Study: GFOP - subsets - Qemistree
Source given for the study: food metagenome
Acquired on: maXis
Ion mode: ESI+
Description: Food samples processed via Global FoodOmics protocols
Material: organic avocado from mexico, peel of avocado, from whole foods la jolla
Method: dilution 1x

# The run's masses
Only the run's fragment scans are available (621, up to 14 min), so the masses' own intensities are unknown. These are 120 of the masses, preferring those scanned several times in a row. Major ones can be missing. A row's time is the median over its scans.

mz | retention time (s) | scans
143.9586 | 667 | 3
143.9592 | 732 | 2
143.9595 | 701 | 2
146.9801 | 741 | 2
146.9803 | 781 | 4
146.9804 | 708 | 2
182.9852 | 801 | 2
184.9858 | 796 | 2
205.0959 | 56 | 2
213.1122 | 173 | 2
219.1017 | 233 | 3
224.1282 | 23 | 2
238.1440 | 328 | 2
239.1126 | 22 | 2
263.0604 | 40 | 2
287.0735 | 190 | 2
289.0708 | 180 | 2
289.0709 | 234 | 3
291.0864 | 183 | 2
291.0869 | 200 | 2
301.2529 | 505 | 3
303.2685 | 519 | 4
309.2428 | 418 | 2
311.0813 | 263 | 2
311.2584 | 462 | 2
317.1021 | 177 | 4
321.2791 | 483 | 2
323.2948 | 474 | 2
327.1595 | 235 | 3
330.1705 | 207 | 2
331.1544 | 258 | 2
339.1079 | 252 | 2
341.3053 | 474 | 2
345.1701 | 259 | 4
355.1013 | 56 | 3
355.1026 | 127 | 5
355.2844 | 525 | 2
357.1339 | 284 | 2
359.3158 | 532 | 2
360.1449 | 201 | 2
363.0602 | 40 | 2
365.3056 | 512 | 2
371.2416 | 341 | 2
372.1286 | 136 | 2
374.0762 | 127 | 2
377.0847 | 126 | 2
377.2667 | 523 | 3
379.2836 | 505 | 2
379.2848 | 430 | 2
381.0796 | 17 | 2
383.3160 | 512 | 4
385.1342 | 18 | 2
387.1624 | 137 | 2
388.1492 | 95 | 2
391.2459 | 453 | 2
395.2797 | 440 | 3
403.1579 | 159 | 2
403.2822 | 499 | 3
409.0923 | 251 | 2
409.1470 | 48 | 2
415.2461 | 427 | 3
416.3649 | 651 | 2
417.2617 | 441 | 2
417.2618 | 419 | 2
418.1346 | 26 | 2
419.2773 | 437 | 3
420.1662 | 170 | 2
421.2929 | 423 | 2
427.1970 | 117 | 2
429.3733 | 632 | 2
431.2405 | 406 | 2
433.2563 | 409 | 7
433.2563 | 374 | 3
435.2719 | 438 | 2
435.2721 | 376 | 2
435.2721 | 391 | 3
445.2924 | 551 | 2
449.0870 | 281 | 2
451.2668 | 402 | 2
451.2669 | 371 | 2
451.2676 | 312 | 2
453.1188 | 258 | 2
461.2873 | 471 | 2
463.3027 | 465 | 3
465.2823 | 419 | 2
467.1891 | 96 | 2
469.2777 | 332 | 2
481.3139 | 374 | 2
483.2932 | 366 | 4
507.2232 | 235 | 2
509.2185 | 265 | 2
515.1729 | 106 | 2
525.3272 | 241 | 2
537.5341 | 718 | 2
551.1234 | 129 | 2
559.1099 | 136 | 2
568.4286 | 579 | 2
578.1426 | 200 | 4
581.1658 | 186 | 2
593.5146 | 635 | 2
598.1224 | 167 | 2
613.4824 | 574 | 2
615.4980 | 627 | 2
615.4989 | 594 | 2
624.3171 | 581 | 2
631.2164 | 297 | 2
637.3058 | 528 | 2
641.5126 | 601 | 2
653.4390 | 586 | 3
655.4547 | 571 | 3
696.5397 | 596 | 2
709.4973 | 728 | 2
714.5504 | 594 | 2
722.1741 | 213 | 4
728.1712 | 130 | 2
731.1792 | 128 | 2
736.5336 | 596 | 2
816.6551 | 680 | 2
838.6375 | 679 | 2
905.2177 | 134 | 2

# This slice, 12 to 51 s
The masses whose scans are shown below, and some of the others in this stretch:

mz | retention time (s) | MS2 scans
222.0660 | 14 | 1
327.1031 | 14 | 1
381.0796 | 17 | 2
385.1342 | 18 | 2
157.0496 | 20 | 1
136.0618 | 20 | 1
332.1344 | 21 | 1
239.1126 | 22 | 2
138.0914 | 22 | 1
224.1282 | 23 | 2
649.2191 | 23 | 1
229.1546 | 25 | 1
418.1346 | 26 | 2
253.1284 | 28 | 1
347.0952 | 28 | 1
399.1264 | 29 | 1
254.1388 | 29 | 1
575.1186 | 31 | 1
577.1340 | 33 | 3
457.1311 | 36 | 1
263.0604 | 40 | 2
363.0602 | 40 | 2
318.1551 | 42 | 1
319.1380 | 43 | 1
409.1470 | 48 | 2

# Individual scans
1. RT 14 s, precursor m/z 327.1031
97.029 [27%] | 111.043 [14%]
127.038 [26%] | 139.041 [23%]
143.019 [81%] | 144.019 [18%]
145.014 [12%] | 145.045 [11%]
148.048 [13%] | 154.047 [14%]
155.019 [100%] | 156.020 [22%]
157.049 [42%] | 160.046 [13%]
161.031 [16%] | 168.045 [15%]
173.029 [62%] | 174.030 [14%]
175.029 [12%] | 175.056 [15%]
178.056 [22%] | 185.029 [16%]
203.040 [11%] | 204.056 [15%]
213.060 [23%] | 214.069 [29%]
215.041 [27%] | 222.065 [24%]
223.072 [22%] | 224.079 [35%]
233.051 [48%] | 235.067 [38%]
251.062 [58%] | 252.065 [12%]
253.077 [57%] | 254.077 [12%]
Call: Fragments with one fitting formula: 145.014 C5H5O5+, 97.029 C5H5O2+. Formula: undetermined. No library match.

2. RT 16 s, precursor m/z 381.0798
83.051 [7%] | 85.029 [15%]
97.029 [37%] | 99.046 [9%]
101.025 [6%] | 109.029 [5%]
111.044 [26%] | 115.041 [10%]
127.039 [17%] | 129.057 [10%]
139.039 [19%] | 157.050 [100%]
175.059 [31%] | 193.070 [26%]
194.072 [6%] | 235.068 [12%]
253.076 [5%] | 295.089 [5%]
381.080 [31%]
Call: Tentative composition C15H18NaO10+. A better scan would help confirm this. Estimated probability 0.82.
Annotated peaks: 381.080 = C15H18NaO10+ precursor; 193.070 = C7H13O6+ loss of C8H5NaO4; 157.050 = C7H9O4+; 139.039 = C7H7O3+; 127.039 = C6H7O3+; 111.044 = C6H7O2+; 109.029 = C6H5O2+; 97.029 = C5H5O2+; 85.029 = C4H5O2+

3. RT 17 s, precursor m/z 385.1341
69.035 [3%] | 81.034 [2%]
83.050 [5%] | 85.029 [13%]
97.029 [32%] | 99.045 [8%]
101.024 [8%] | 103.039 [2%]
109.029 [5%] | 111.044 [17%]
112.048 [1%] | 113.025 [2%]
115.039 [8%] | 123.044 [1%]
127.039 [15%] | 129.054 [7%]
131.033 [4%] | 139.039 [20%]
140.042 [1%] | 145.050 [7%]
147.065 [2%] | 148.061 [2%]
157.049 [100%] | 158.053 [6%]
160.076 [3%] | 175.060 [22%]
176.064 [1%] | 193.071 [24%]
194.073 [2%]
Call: The ion is C14H25O12+. Estimated probability 1.00.
Annotated peaks: 193.071 = C7H13O6+ loss of C7H12O6; 175.060 = C7H11O5+; 157.049 = C7H9O4+; 145.050 = C6H9O4+; 139.039 = C7H7O3+; 131.033 = C5H7O4+; 129.054 = C6H9O3+; 127.039 = C6H7O3+; 115.039 = C5H7O3+; 111.044 = C6H7O2+; 109.029 = C6H5O2+; 101.024 = C4H5O3+; 99.045 = C5H7O2+; 97.029 = C5H5O2+; 85.029 = C4H5O2+; 83.050 = C5H7O+

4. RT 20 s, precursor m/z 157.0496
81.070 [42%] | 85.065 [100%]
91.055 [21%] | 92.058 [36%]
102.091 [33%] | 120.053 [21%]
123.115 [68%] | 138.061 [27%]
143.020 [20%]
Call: Tentative composition C7H9O4+. Much of the strong signal is not assigned to this ion.

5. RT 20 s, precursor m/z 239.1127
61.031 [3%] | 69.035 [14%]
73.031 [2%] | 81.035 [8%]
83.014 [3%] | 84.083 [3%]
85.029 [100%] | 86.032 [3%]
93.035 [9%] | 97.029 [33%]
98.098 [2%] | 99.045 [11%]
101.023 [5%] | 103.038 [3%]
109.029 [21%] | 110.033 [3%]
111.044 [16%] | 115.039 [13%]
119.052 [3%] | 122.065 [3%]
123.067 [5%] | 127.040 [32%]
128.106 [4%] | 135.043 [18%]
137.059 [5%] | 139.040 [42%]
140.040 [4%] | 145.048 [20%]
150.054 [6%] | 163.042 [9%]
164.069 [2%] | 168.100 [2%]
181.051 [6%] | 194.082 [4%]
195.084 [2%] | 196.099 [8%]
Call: Likely formula C9H18O7 ([M+H]+, ion C9H19O7+). Estimated probability 0.82.
Annotated peaks: 139.040 = C7H7O3+; 127.040 = C6H7O3+; 115.039 = C5H7O3+; 111.044 = C6H7O2+; 109.029 = C6H5O2+; 101.023 = C4H5O3+; 99.045 = C5H7O2+; 97.029 = C5H5O2+; 93.035 = C6H5O+; 85.029 = C4H5O2+
Possible structures for C9H18O7 [M+H]+ (probability): 2-Hydroxypropyl beta-D-glucopyranoside, CC(O)COC1OC(CO)C(O)C(O)C1O: 0.07; 2-(hydroxymethyl)-6-(2-methoxyethoxy)oxane-3,4,5-triol, COCCOC1OC(CO)C(O)C(O)C1O: 0.03; something else: 0.90

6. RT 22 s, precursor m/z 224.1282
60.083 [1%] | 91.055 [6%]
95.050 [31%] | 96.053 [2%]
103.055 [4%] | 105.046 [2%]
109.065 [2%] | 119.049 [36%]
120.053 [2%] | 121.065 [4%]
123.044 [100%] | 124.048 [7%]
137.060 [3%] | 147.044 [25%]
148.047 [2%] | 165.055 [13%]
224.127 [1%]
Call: Likely tyrosine betaine, C[N+](C)(C)C(Cc1ccc(O)cc1)C(=O)O (C12H18NO3, [M]+). Estimated probability 0.72.
Annotated peaks: 224.127 = C12H18NO3+ precursor; 165.055 = C9H9O3+ (*C(Cc1ccc(O)cc1)C(=O)O); 147.044 = C9H7O2+; 123.044 = C7H7O2+ loss of C5H11NO; 119.049 = C8H7O+ loss of C4H11NO2; 95.050 = C6H7O+ (*c1ccc(O)cc1); 91.055 = C7H7+ benzyl/tropylium
Possible structures for C12H18NO3 [M]+ (probability): tyrosine betaine, C[N+](C)(C)C(Cc1ccc(O)cc1)C(=O)O: 0.72; something else: 0.28

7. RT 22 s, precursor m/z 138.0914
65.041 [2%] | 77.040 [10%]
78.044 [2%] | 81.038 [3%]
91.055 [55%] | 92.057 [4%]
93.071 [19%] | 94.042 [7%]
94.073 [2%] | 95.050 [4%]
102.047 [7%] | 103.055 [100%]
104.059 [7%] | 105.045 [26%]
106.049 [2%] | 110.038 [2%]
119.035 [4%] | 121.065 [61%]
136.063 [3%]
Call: The ion is C8H12NO+. Estimated probability 1.00.
Annotated peaks: 121.065 = C8H9O+ loss of NH3; 103.055 = C8H7+ loss of H2O + NH3; 93.071 = C7H9+ loss of CH3NO; 91.055 = C7H7+ loss of CH5NO; 77.040 = C6H5+ loss of C2H7NO

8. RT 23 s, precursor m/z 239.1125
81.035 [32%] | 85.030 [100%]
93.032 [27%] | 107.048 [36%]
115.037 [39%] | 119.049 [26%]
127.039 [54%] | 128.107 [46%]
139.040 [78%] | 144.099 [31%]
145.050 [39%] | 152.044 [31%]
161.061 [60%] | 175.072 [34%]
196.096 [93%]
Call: Tentative composition C9H19O7+.

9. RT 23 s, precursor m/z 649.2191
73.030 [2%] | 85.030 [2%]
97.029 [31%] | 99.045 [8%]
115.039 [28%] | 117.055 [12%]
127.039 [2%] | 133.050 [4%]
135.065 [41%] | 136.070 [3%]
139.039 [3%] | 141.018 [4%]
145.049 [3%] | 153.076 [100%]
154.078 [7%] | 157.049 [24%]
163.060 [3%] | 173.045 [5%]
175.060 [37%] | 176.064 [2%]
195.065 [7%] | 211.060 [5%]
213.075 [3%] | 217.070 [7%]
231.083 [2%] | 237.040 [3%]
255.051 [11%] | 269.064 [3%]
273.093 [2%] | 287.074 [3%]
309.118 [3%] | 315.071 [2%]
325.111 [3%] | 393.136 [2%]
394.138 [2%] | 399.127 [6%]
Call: Likely formula C24H40O20 ([M+H]+, ion C24H41O20+). Estimated probability 0.84. Likely class: Organooxygen compounds.
Annotated peaks: 255.051 = C11H11O7+; 217.070 = C9H13O6+; 211.060 = C10H11O5+; 195.065 = C10H11O4+; 175.060 = C7H11O5+; 173.045 = C7H9O5+; 157.049 = C7H9O4+; 153.076 = C5H13O5+; 135.065 = C5H11O4+; 117.055 = C5H9O3+; 115.039 = C5H7O3+; 99.045 = C5H7O2+; 97.029 = C5H5O2+

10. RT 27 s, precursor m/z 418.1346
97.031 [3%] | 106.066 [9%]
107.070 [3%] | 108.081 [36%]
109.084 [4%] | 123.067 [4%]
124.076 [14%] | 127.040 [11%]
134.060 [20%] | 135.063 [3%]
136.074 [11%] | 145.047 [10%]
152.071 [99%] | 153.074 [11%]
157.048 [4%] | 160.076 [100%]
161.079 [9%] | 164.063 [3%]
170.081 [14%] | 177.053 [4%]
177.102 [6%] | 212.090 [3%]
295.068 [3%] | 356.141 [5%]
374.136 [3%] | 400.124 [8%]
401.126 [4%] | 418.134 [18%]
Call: [M+H]+ of C17H23NO11; probably Cc1ncc(COC2OC(COC(=O)CC(=O)O)C(O)C(O)C2O)c(CO)c1O or a near isomer. Estimated probability 0.71. Likely class: Pyridines and derivatives.
Annotated peaks: 418.134 = C17H24NO11+ precursor; 400.124 = C17H22NO10+ loss of H2O; 170.081 = C8H12NO3+; 160.076 = C10H10NO+; 152.071 = C8H10NO2+; 134.060 = C8H8NO+; 127.040 = C6H7O3+; 124.076 = C7H10NO+; 108.081 = C7H10N+; 106.066 = C7H8N+

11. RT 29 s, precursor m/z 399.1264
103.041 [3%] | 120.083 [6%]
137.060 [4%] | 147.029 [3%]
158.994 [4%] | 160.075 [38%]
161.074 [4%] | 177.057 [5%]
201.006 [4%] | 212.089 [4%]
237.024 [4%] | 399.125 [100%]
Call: Fragments with one fitting formula: 160.075 C10H10NO+, 147.029 C5H7O5+. Formula: undetermined. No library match.

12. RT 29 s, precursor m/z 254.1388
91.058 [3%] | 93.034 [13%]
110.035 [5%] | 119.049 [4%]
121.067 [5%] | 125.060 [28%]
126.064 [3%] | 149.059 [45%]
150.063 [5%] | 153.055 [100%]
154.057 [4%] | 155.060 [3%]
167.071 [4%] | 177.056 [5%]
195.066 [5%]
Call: The ion is C13H20NO4+. Estimated probability 0.99.
Annotated peaks: 195.066 = C10H11O4+ loss of C3H9N; 153.055 = C8H9O3+ loss of C5H11NO; 125.060 = C7H9O2+ loss of C6H11NO2; 119.049 = C8H7O+ loss of C5H13NO3; 93.034 = C6H5O+ loss of C7H15NO3

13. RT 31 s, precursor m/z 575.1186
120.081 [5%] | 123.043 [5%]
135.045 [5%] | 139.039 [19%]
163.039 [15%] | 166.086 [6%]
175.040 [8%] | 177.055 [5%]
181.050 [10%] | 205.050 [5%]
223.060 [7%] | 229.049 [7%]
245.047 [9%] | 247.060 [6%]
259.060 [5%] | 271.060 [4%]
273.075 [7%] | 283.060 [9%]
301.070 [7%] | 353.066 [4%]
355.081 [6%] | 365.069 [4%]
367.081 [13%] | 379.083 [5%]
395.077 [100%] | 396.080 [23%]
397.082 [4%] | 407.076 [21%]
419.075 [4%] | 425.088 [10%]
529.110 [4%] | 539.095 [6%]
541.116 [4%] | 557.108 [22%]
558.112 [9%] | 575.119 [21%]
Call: Likely formula C30H22O12 ([M+H]+, ion C30H23O12+). Estimated probability 0.87.
Annotated peaks: 575.119 = C30H23O12+ precursor; 557.108 = C30H21O11+ loss of H2O; 425.088 = C22H17O9+ loss of C8H6O3; 407.076 = C22H15O8+ loss of C8H8O4; 395.077 = C21H15O8+ loss of C9H8O4; 379.083 = C21H15O7+ loss of C9H8O5; 367.081 = C20H15O7+; 355.081 = C19H15O7+; 283.060 = C16H11O5+; 271.060 = C15H11O5+; 259.060 = C14H11O5+; 247.060 = C13H11O5+; 223.060 = C11H11O5+; 205.050 = C11H9O4+; 181.050 = C9H9O4+; 177.055 = C10H9O3+; 175.040 = C10H7O3+; 163.039 = C9H7O3+; 139.039 = C7H7O3+; 135.045 = C8H7O2+; 123.043 = C7H7O2+

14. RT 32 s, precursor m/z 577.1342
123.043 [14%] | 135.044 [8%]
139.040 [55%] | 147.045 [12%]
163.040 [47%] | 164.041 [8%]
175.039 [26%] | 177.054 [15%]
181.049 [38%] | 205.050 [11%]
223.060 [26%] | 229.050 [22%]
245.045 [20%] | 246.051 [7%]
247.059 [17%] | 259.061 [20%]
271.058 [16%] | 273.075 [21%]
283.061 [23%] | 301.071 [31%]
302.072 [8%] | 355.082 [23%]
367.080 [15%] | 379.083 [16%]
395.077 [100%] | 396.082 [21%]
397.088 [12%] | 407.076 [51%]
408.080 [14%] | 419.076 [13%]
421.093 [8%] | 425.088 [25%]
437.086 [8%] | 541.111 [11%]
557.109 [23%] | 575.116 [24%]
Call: Likely formula C30H24O12 ([M+H]+, ion C30H25O12+). Estimated probability 0.82.
Annotated peaks: 437.086 = C23H17O9+ loss of C7H8O3; 425.088 = C22H17O9+ loss of C8H8O3; 421.093 = C23H17O8+ loss of C7H8O4; 419.076 = C23H15O8+ loss of C7H10O4; 407.076 = C22H15O8+ loss of C8H10O4; 395.077 = C21H15O8+ loss of C9H10O4; 379.083 = C21H15O7+ loss of C9H10O5; 355.082 = C19H15O7+; 301.071 = C16H13O6+; 283.061 = C16H11O5+; 273.075 = C15H13O5+; 259.061 = C14H11O5+; 245.045 = C13H9O5+; 229.050 = C13H9O4+; 223.060 = C11H11O5+; 205.050 = C11H9O4+; 181.049 = C9H9O4+; 177.054 = C10H9O3+; 175.039 = C10H7O3+; 163.040 = C9H7O3+; 147.045 = C9H7O2+; 139.040 = C7H7O3+; 135.044 = C8H7O2+; 123.043 = C7H7O2+
Possible structures for C30H24O12 [M+H]+ (probability): O=C1C=C2c3c(cc(O)c4c3OC(c3ccc(O)c(O)c3)C(O)C4)OC23CC1(O)OC1Cc2c(O)cc(O)cc2OC13: 0.09; O=C1C=C2c3c(cc(O)c4c3OC(c3ccc(O)c(O)c3)C(O)C4)OC2(C2Oc3cc(O)cc(O)c3CC2O)CC1=O: 0.04; O=C1C=C2c3c(cc4c(c3O)CC(O)C(c3ccc(O)c(O)c3)O4)OC2(C2Oc3cc(O)cc(O)c3CC2O)CC1=O: 0.04; O=C1C=C2c3c(O)cc4c(c3OC2(C2Oc3cc(O)cc(O)c3CC2O)CC1=O)CC(O)C(c1ccc(O)c(O)c1)O4: 0.03; something else: 0.80

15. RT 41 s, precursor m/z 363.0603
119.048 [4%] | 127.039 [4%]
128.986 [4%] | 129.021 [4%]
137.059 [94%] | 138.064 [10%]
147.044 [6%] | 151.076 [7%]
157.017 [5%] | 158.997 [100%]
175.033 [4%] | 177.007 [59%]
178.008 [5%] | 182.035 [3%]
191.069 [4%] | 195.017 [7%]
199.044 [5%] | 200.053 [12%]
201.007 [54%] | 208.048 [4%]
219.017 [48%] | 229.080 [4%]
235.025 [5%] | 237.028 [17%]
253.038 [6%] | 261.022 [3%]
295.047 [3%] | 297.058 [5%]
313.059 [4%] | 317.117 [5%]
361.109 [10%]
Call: Precursor loses C6H10O5 to 201.007. Fragments with one fitting formula: 151.076 C9H11O2+. Formula: undetermined. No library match.

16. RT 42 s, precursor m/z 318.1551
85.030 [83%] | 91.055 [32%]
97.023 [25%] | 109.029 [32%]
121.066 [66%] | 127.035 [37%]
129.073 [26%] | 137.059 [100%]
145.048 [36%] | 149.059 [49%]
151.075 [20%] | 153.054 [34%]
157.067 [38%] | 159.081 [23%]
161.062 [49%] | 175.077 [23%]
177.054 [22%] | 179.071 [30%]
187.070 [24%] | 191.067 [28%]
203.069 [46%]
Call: Likely formula C14H20O7 ([M+NH4]+, ion C14H24NO7+).

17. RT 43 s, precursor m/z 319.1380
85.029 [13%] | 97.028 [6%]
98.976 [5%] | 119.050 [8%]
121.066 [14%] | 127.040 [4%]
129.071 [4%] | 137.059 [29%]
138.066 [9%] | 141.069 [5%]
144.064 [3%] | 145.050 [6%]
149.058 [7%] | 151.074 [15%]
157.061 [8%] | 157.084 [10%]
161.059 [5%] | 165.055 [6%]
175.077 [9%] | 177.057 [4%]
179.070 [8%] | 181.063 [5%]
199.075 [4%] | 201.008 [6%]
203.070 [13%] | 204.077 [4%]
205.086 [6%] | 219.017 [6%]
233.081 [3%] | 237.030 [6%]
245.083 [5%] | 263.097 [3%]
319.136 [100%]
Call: Fragments with one fitting formula: 157.061 C6H9N2O3+, 145.050 C6H9O4+, 138.066 C6H8N3O+, 127.040 C6H7O3+, 97.028 C5H5O2+. Formula: undetermined. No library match.

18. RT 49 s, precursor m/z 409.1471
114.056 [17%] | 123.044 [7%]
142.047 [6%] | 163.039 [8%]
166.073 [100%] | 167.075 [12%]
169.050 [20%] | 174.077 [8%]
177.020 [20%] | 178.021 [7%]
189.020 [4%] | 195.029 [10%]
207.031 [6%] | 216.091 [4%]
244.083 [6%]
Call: Fragments with one fitting formula: 169.050 C8H9O4+, 166.073 C6H8N5O+, 123.044 C7H7O2+. Formula: undetermined. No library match.

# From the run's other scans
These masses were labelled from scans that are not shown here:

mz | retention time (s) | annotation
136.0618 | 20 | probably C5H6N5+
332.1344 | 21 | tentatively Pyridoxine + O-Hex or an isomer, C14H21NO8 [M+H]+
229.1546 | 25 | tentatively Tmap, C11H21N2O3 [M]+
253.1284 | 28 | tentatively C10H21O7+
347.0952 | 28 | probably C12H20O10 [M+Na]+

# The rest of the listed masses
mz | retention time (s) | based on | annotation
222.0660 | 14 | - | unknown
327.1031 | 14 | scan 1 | unknown
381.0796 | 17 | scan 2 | tentatively C15H18NaO10+
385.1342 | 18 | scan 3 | C14H25O12+
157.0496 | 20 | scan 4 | tentatively C7H9O4+ (the spectrum may be mixed)
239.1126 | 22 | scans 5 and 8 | probably C9H18O7 [M+H]+
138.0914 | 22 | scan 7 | C8H12NO+
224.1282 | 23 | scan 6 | likely tyrosine betaine, C12H18NO3 [M]+
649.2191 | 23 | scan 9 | probably C24H40O20 [M+H]+
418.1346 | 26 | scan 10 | likely Cc1ncc(COC2OC(COC(=O)CC(=O)O)C(O)C(O)C2O)c(CO)c1O or an isomer, C17H23NO11 [M+H]+
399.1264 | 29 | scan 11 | unknown
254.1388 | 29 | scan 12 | C13H20NO4+
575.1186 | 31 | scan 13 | probably C30H22O12 [M+H]+
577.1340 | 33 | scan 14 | probably C30H24O12 [M+H]+
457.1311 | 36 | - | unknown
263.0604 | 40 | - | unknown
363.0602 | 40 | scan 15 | unknown
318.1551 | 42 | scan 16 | probably C14H20O7 [M+NH4]+
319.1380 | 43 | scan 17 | unknown
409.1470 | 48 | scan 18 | unknown